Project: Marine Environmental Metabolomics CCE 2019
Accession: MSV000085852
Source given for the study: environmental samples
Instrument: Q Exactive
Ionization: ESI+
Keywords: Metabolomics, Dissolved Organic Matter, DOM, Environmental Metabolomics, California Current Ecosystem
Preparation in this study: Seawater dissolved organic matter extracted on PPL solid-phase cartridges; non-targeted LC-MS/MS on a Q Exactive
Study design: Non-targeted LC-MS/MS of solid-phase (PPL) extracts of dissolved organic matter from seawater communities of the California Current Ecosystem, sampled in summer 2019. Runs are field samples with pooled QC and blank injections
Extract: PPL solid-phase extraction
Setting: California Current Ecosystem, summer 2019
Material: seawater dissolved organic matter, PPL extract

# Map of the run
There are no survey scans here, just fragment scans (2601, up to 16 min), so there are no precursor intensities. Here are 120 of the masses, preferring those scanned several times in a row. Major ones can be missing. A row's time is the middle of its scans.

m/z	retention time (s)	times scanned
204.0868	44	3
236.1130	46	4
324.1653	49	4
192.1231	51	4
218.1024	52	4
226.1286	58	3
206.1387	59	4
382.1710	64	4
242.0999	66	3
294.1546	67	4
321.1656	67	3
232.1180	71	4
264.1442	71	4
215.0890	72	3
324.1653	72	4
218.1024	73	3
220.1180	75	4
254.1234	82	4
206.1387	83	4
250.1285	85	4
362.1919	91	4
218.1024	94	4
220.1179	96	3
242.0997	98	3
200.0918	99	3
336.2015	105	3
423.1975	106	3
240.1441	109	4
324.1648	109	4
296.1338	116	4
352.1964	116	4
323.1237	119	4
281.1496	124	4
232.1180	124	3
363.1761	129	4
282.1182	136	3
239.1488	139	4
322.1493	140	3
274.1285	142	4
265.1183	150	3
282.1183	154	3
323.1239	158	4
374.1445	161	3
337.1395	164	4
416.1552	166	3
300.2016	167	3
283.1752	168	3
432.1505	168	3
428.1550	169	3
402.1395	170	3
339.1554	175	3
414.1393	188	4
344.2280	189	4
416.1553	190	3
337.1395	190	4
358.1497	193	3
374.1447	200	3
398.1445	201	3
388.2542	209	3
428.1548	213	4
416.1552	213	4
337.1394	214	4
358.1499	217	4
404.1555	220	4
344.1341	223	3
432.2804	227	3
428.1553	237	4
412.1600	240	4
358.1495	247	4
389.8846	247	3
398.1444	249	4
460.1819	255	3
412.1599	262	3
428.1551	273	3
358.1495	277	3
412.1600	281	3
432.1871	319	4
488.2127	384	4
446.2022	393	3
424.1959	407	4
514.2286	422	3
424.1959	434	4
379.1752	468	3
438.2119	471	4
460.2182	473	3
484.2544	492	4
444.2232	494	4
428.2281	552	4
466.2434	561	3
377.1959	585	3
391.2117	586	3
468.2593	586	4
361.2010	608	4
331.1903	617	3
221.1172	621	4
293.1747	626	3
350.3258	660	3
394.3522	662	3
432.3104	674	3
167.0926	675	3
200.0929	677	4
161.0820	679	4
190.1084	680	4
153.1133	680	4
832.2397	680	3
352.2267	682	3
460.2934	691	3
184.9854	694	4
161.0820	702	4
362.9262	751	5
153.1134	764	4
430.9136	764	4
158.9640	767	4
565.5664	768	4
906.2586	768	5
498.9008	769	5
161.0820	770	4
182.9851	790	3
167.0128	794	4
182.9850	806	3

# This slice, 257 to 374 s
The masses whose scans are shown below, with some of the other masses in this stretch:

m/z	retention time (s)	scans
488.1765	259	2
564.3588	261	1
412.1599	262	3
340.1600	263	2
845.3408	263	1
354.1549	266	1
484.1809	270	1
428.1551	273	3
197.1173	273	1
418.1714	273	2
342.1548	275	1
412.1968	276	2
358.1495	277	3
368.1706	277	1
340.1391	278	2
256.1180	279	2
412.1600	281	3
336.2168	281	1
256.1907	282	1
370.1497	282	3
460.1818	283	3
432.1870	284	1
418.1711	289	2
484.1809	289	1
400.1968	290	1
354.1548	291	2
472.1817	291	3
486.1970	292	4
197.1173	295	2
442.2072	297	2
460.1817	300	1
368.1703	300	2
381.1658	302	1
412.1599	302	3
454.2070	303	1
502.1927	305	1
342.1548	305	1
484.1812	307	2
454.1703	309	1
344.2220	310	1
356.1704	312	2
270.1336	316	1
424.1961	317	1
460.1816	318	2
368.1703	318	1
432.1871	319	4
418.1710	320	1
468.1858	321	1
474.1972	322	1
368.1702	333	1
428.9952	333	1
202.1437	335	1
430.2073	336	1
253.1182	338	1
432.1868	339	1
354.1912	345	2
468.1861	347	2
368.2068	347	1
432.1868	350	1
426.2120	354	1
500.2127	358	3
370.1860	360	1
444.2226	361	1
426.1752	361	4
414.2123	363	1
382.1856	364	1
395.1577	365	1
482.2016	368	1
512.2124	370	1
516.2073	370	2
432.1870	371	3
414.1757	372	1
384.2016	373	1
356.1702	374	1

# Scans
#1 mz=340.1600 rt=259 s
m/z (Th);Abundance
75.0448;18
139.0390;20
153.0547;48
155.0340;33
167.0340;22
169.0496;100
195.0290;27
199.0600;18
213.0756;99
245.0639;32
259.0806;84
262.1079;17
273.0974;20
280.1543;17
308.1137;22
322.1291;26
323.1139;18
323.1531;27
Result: Tentative composition C13H26NO9+. A better scan would help confirm this.

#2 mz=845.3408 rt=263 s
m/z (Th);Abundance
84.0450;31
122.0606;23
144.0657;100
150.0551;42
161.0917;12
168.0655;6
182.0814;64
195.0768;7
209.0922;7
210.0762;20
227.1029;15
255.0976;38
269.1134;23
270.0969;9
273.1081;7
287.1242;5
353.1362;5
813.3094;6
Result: Small ions: 144.0657 C6H10NO3+, 122.0606 C7H8NO+, 84.0450 C4H6NO+.

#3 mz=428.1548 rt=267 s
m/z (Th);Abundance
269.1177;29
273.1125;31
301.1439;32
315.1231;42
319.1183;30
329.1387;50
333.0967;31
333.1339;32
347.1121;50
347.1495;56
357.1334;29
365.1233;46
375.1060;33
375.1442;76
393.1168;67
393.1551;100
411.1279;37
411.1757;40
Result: C19H26NO10+; most likely C19H22O10 as [M+NH4]+. No structure assigned. (p = 0.96).
Peak formulas, by exact mass:
  365.1233 C18H21O8+ (CH5NO2 lost)
  347.1121 C18H19O7+
  333.1339 C18H21O6+ (CH5NO4 lost)
  333.0967 C17H17O7+
  319.1183 C17H19O6+ (C2H7NO4 lost)
  315.1231 C18H19O5+
  301.1439 C18H21O4+ (CH5NO6 lost)
  273.1125 C16H17O4+ (C3H9NO6 lost)
  269.1177 C17H17O3+

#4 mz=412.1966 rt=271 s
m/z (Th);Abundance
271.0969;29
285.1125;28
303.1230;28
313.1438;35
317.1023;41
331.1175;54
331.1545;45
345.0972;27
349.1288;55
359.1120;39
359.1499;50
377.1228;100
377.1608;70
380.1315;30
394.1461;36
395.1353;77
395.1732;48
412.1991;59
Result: C20H30NO8+; most likely C20H26O8 as [M+NH4]+. No structure assigned. (p = 0.97).
Peak formulas, by exact mass:
  412.1991 C20H30NO8+ precursor
  377.1608 C20H25O7+ (H2O + NH3 lost)
  359.1499 C20H23O6+ (2 H2O + NH3 lost)
  349.1288 C18H21O7+
  331.1545 C19H23O5+
  331.1175 C18H19O6+
  317.1023 C17H17O6+
  313.1438 C19H21O4+
  303.1230 C17H19O5+
  285.1125 C17H17O4+

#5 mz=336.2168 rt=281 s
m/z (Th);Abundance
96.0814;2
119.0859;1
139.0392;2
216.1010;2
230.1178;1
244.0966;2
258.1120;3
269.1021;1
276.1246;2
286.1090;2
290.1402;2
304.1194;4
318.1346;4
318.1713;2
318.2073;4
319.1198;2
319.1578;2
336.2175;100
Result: Composition C19H30NO4+; not identified further.

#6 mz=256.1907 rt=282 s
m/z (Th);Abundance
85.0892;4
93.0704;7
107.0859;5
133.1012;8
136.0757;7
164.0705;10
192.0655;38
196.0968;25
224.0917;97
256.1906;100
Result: Composition C14H26NO3+; not identified further. A better scan would help confirm this. Much of the strong signal is not assigned to this ion.

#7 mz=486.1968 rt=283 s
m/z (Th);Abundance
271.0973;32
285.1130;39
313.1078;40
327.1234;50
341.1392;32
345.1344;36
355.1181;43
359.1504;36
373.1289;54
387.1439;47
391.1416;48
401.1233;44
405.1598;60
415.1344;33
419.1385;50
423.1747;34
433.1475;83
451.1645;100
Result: Composition C22H32NO11+; not identified further.

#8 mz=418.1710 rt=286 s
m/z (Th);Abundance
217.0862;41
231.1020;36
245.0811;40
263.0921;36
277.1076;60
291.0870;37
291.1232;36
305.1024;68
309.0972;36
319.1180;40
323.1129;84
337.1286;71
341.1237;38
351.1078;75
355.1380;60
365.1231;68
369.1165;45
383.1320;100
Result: C18H28NO10+; most likely C18H24O10 as [M+NH4]+. No structure assigned. (p = 0.95).
Peak formulas, by exact mass:
  365.1231 C18H21O8+ (2 H2O + NH3 lost)
  351.1078 C17H19O8+
  341.1237 C16H21O8+ (C2H7NO2 lost)
  337.1286 C17H21O7+
  323.1129 C16H19O7+
  319.1180 C17H19O6+
  309.0972 C15H17O7+
  305.1024 C16H17O6+
  291.1232 C16H19O5+
  291.0870 C15H15O6+
  277.1076 C15H17O5+
  217.0862 C13H13O3+

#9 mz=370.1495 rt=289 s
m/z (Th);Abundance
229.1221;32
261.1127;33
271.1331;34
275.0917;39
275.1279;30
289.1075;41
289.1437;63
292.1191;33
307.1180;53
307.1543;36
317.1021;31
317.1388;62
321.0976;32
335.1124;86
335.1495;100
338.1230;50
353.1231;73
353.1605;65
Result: Composition C17H24NO8+; not identified further. (p = 0.99).
Peak formulas, by exact mass:
  353.1231 C17H21O8+ (NH3 lost)
  335.1124 C17H19O7+ (H2O + NH3 lost)
  321.0976 C16H17O7+
  317.1021 C17H17O6+ (2 H2O + NH3 lost)
  307.1180 C16H19O6+ (CH5NO2 lost)
  292.1191 C15H18NO5+ (C2H6O3 lost)
  289.1075 C16H17O5+
  275.1279 C16H19O4+ (CH5NO4 lost)
  275.0917 C15H15O5+
  261.1127 C15H17O4+ (C2H7NO4 lost)
  229.1221 C15H17O2+ (C2H7NO6 lost)

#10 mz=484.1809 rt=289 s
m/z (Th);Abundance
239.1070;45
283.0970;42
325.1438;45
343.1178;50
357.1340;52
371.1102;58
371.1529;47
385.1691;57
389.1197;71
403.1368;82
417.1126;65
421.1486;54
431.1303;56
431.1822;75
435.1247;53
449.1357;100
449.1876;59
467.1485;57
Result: Tentative composition C22H30NO11+.

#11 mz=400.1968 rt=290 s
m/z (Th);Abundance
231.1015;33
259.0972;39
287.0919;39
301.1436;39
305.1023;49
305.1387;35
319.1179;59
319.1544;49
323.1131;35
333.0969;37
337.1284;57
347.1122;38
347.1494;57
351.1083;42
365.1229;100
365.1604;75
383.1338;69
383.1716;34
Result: C19H30NO8+; most likely C19H26O8 as [M+NH4]+. No structure assigned. (p = 0.94).
Peak formulas, by exact mass:
  383.1716 C19H27O8+ (NH3 lost)
  365.1604 C19H25O7+ (H2O + NH3 lost)
  347.1494 C19H23O6+ (2 H2O + NH3 lost)
  337.1284 C17H21O7+
  323.1131 C16H19O7+
  319.1544 C18H23O5+
  319.1179 C17H19O6+
  305.1387 C17H21O5+
  305.1023 C16H17O6+
  301.1436 C18H21O4+
  287.0919 C16H15O5+

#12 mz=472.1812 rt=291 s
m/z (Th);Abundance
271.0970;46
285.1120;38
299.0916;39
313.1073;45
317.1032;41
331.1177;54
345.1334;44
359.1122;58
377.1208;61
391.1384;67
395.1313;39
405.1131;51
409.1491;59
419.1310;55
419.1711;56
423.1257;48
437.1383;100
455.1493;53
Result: Composition C21H30NO11+; not identified further. (p = 1.00).
Peak formulas, by exact mass:
  409.1491 C20H25O9+ (CH5NO2 lost)
  391.1384 C20H23O8+
  359.1122 C19H19O7+
  345.1334 C19H21O6+
  331.1177 C18H19O6+
  313.1073 C18H17O5+

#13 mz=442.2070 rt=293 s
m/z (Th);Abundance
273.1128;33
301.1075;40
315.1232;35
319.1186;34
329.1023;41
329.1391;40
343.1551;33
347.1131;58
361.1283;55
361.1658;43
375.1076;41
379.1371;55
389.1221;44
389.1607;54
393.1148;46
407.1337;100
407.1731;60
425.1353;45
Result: C21H32NO9+; most likely C21H28O9 as [M+NH4]+. No structure assigned. (p = 0.97).
Peak formulas, by exact mass:
  389.1607 C21H25O7+ (2 H2O + NH3 lost)
  361.1658 C20H25O6+
  361.1283 C19H21O7+
  347.1131 C18H19O7+
  343.1551 C20H23O5+
  329.1391 C19H21O5+
  329.1023 C18H17O6+
  315.1232 C18H19O5+

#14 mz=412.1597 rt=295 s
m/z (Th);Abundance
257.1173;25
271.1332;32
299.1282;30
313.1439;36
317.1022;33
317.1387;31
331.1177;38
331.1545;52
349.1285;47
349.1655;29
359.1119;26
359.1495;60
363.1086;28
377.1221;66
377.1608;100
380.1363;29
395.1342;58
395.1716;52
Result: Composition C19H26NO9+; not identified further. (p = 0.94).
Peak formulas, by exact mass:
  395.1342 C19H23O9+ (NH3 lost)
  380.1363 C18H22NO8+ (CH4O lost)
  363.1086 C18H19O8+
  349.1285 C18H21O7+ (CH5NO2 lost)
  331.1177 C18H19O6+
  317.1387 C18H21O5+ (CH5NO4 lost)
  317.1022 C17H17O6+
  299.1282 C18H19O4+
  271.1332 C17H19O3+ (C2H7NO6 lost)
  257.1173 C16H17O3+ (C3H9NO6 lost)

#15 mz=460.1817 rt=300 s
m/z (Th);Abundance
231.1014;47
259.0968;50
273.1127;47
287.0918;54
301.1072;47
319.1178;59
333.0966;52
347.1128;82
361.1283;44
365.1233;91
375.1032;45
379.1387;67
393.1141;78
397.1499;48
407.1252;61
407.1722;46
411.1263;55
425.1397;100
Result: C20H30NO11+; most likely C20H26O11 as [M+NH4]+. No structure assigned. (p = 0.95).
Peak formulas, by exact mass:
  397.1499 C19H25O9+ (CH5NO2 lost)
  379.1387 C19H23O8+
  365.1233 C18H21O8+
  361.1283 C19H21O7+
  347.1128 C18H19O7+
  333.0966 C17H17O7+
  319.1178 C17H19O6+
  301.1072 C17H17O5+
  231.1014 C14H15O3+

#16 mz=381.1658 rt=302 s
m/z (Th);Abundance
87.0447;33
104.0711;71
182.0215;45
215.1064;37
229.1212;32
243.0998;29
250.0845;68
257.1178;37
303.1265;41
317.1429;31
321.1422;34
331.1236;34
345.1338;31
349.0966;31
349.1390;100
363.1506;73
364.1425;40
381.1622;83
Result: Small ions: 104.0711 C4H10NO2+, 87.0447 C4H7O2+.

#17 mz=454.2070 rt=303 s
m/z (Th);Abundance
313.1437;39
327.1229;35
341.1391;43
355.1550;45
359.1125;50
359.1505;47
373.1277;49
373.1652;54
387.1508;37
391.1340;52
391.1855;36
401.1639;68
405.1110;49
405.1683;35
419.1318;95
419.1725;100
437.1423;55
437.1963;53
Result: Tentative composition C22H32NO9+.

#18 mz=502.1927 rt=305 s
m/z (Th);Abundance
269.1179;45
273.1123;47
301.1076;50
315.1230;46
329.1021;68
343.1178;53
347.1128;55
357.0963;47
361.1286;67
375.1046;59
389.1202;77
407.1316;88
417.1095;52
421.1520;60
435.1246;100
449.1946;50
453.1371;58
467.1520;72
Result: Tentative composition C22H32NO12+.

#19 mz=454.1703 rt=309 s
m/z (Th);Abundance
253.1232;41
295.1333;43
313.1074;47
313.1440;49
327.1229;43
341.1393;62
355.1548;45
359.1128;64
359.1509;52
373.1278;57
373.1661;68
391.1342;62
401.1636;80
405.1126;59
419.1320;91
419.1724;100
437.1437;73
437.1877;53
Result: C21H28NO10+; most likely C21H24O10 as [M+NH4]+. No structure assigned. A better scan would help confirm this. (p = 0.80).
Peak formulas, by exact mass:
  437.1437 C21H25O10+ (NH3 lost)
  373.1278 C20H21O7+
  359.1509 C20H23O6+ (CH5NO4 lost)
  359.1128 C19H19O7+
  341.1393 C20H21O5+
  327.1229 C19H19O5+
  313.1440 C19H21O4+ (C2H7NO6 lost)
  313.1074 C18H17O5+
  295.1333 C19H19O3+
  253.1232 C17H17O2+

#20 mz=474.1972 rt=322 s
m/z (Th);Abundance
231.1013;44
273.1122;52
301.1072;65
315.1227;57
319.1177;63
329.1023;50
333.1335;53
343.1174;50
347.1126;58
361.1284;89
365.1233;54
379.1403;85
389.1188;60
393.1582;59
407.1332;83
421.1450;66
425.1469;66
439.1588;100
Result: C21H32NO11+; most likely C21H28O11 as [M+NH4]+. No structure assigned. (p = 0.91).
Peak formulas, by exact mass:
  425.1469 C20H25O10+
  407.1332 C20H23O9+
  379.1403 C19H23O8+
  365.1233 C18H21O8+
  361.1284 C19H21O7+
  347.1126 C18H19O7+
  343.1174 C19H19O6+
  333.1335 C18H21O6+
  329.1023 C18H17O6+
  315.1227 C18H19O5+
  231.1013 C14H15O3+

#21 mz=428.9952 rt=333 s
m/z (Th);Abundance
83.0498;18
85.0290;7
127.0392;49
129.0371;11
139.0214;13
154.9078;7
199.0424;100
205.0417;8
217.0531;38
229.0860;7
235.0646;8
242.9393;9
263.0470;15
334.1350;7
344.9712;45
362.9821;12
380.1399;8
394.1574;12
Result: Small ions: 127.0392 C6H7O3+, 85.0290 C4H5O2+, 83.0498 C5H7O+.

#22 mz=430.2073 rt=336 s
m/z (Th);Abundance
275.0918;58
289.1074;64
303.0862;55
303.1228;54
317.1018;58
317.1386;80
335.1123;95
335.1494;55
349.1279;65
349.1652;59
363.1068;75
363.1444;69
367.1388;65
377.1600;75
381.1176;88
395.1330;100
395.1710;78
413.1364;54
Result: C20H32NO9+; most likely C20H28O9 as [M+NH4]+. No structure assigned. (p = 0.98).
Peak formulas, by exact mass:
  395.1710 C20H27O8+ (H2O + NH3 lost)
  377.1600 C20H25O7+ (2 H2O + NH3 lost)
  367.1388 C18H23O8+
  363.1444 C19H23O7+
  349.1652 C19H25O6+
  349.1279 C18H21O7+
  335.1494 C18H23O6+
  335.1123 C17H19O7+
  317.1386 C18H21O5+
  317.1018 C17H17O6+
  303.1228 C17H19O5+

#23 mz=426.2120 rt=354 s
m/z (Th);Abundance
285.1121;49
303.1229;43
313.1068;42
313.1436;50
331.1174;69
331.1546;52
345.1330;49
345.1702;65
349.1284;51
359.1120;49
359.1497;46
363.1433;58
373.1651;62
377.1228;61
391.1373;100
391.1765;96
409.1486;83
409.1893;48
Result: C21H32NO8+; most likely C21H28O8 as [M+NH4]+. No structure assigned. (p = 0.98).
Peak formulas, by exact mass:
  391.1765 C21H27O7+ (H2O + NH3 lost)
  373.1651 C21H25O6+ (2 H2O + NH3 lost)
  359.1497 C20H23O6+
  349.1284 C18H21O7+
  345.1702 C20H25O5+
  345.1330 C19H21O6+
  331.1546 C19H23O5+
  331.1174 C18H19O6+
  313.1436 C19H21O4+
  313.1068 C18H17O5+

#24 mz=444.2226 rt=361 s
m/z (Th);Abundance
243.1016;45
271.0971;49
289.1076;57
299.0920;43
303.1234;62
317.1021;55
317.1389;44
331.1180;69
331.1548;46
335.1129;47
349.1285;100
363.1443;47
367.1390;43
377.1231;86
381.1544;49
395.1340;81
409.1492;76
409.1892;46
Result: C21H34NO9+; most likely C21H30O9 as [M+NH4]+. No structure assigned. Much of the strong signal is not assigned to this ion.

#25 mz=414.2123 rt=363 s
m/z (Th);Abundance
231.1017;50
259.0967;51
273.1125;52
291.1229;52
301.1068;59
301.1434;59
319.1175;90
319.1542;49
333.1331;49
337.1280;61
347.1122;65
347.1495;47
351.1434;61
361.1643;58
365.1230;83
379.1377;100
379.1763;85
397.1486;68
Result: C20H32NO8+; most likely C20H28O8 as [M+NH4]+. No structure assigned. (p = 0.99).
Peak formulas, by exact mass:
  379.1763 C20H27O7+ (H2O + NH3 lost)
  361.1643 C20H25O6+ (2 H2O + NH3 lost)
  351.1434 C18H23O7+
  347.1495 C19H23O6+
  337.1280 C17H21O7+
  333.1331 C18H21O6+
  319.1542 C18H23O5+
  319.1175 C17H19O6+
  301.1434 C18H21O4+
  301.1068 C17H17O5+

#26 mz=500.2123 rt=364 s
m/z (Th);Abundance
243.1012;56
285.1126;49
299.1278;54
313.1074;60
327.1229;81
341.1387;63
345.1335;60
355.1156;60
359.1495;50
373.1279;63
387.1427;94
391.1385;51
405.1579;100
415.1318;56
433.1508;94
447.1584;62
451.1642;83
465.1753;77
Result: C23H34NO11+; most likely C23H30O11 as [M+NH4]+. No structure assigned.

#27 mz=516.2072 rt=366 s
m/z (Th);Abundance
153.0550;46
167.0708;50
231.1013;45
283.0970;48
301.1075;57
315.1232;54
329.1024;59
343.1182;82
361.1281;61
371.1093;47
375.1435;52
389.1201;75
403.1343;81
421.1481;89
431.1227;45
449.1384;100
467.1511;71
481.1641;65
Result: Tentative composition C23H34NO12+.

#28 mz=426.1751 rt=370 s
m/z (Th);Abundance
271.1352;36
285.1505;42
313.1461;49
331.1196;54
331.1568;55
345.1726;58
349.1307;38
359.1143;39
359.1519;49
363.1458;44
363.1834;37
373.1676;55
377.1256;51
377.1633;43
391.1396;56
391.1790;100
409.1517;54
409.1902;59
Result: Tentative composition C20H28NO9+. Another ion of the same compound would help confirm this.

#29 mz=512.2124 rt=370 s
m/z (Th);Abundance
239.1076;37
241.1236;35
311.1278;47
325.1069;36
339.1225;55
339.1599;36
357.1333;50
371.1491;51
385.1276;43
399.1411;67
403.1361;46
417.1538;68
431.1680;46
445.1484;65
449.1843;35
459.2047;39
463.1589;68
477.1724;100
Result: C24H34NO11+; most likely C24H30O11 as [M+NH4]+. No structure assigned.

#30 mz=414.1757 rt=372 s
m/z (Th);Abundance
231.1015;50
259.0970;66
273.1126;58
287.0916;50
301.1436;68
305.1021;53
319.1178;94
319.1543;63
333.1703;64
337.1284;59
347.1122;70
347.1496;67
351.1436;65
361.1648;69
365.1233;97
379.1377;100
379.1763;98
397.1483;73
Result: C19H28NO9+; most likely C19H24O9 as [M+NH4]+. No structure assigned. (p = 1.00).
Peak formulas, by exact mass:
  365.1233 C18H21O8+
  351.1436 C18H23O7+ (CH5NO2 lost)
  347.1122 C18H19O7+
  337.1284 C17H21O7+ (C2H7NO2 lost)
  319.1543 C18H23O5+ (CH5NO4 lost)
  319.1178 C17H19O6+
  305.1021 C16H17O6+
  301.1436 C18H21O4+
  287.0916 C16H15O5+
  273.1126 C16H17O4+
  231.1015 C14H15O3+ (C5H13NO6 lost)

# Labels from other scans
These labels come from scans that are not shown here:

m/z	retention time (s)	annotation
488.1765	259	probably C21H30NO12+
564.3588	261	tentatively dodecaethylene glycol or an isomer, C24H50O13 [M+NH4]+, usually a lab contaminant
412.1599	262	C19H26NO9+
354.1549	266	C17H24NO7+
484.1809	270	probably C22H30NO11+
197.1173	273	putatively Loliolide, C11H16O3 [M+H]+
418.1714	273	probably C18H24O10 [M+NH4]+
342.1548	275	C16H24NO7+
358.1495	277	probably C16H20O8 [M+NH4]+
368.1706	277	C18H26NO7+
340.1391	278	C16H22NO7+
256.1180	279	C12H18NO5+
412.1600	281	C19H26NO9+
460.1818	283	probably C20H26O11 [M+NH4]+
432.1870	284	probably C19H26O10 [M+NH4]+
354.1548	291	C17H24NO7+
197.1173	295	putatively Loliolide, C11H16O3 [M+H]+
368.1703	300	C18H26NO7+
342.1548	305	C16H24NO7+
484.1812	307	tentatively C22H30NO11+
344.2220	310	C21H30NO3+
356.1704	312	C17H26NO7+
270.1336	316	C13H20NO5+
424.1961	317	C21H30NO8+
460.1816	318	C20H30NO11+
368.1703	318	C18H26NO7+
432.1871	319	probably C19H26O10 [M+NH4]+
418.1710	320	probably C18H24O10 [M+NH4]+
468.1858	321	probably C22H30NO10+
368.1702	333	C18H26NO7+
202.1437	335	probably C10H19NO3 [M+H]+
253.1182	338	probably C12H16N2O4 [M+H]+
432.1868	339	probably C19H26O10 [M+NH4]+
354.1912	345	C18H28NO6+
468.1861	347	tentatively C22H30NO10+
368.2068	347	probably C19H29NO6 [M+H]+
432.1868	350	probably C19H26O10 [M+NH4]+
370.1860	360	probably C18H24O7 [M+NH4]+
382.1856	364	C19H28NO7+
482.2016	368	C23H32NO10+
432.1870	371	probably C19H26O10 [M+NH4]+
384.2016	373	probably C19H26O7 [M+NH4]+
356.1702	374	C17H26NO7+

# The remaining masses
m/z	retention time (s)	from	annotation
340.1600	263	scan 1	tentatively C13H26NO9+
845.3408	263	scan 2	unassigned
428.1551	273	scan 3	probably C19H22O10 [M+NH4]+
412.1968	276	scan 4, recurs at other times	probably C20H26O8 [M+NH4]+ (perhaps background, or a peak's tail)
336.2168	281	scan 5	probably C19H30NO4+
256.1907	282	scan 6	probably C14H26NO3+ (the spectrum may be mixed)
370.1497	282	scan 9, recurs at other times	C17H24NO8+ (perhaps background, or a peak's tail)
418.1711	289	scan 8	probably C18H24O10 [M+NH4]+
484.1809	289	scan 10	tentatively C22H30NO11+
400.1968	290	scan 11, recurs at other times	probably C19H26O8 [M+NH4]+ (perhaps background, or a peak's tail)
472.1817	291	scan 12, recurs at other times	C21H30NO11+ (perhaps background, or a peak's tail)
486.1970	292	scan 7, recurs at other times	probably C22H32NO11+ (perhaps background, or a peak's tail)
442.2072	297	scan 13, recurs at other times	probably C21H28O9 [M+NH4]+ (perhaps background, or a peak's tail)
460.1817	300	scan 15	probably C20H26O11 [M+NH4]+
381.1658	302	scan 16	unassigned
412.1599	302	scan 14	C19H26NO9+
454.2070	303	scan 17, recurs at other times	tentatively C22H32NO9+ (perhaps background, or a peak's tail)
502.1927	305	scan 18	tentatively C22H32NO12+
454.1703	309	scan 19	probably C21H24O10 [M+NH4]+
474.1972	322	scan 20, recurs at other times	probably C21H28O11 [M+NH4]+ (perhaps background, or a peak's tail)
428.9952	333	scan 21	unassigned
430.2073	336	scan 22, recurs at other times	probably C20H28O9 [M+NH4]+ (perhaps background, or a peak's tail)
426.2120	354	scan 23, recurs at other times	probably C21H28O8 [M+NH4]+ (perhaps background, or a peak's tail)
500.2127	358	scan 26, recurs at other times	probably C23H30O11 [M+NH4]+ (perhaps background, or a peak's tail)
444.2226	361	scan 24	probably C21H30O9 [M+NH4]+ (the spectrum may be mixed)
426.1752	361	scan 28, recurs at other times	tentatively C20H28NO9+ (perhaps background, or a peak's tail)
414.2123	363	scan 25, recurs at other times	probably C20H28O8 [M+NH4]+ (perhaps background, or a peak's tail)
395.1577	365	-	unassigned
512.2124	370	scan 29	probably C24H30O11 [M+NH4]+
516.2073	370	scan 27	tentatively C23H34NO12+
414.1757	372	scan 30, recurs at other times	probably C19H24O9 [M+NH4]+ (perhaps background, or a peak's tail)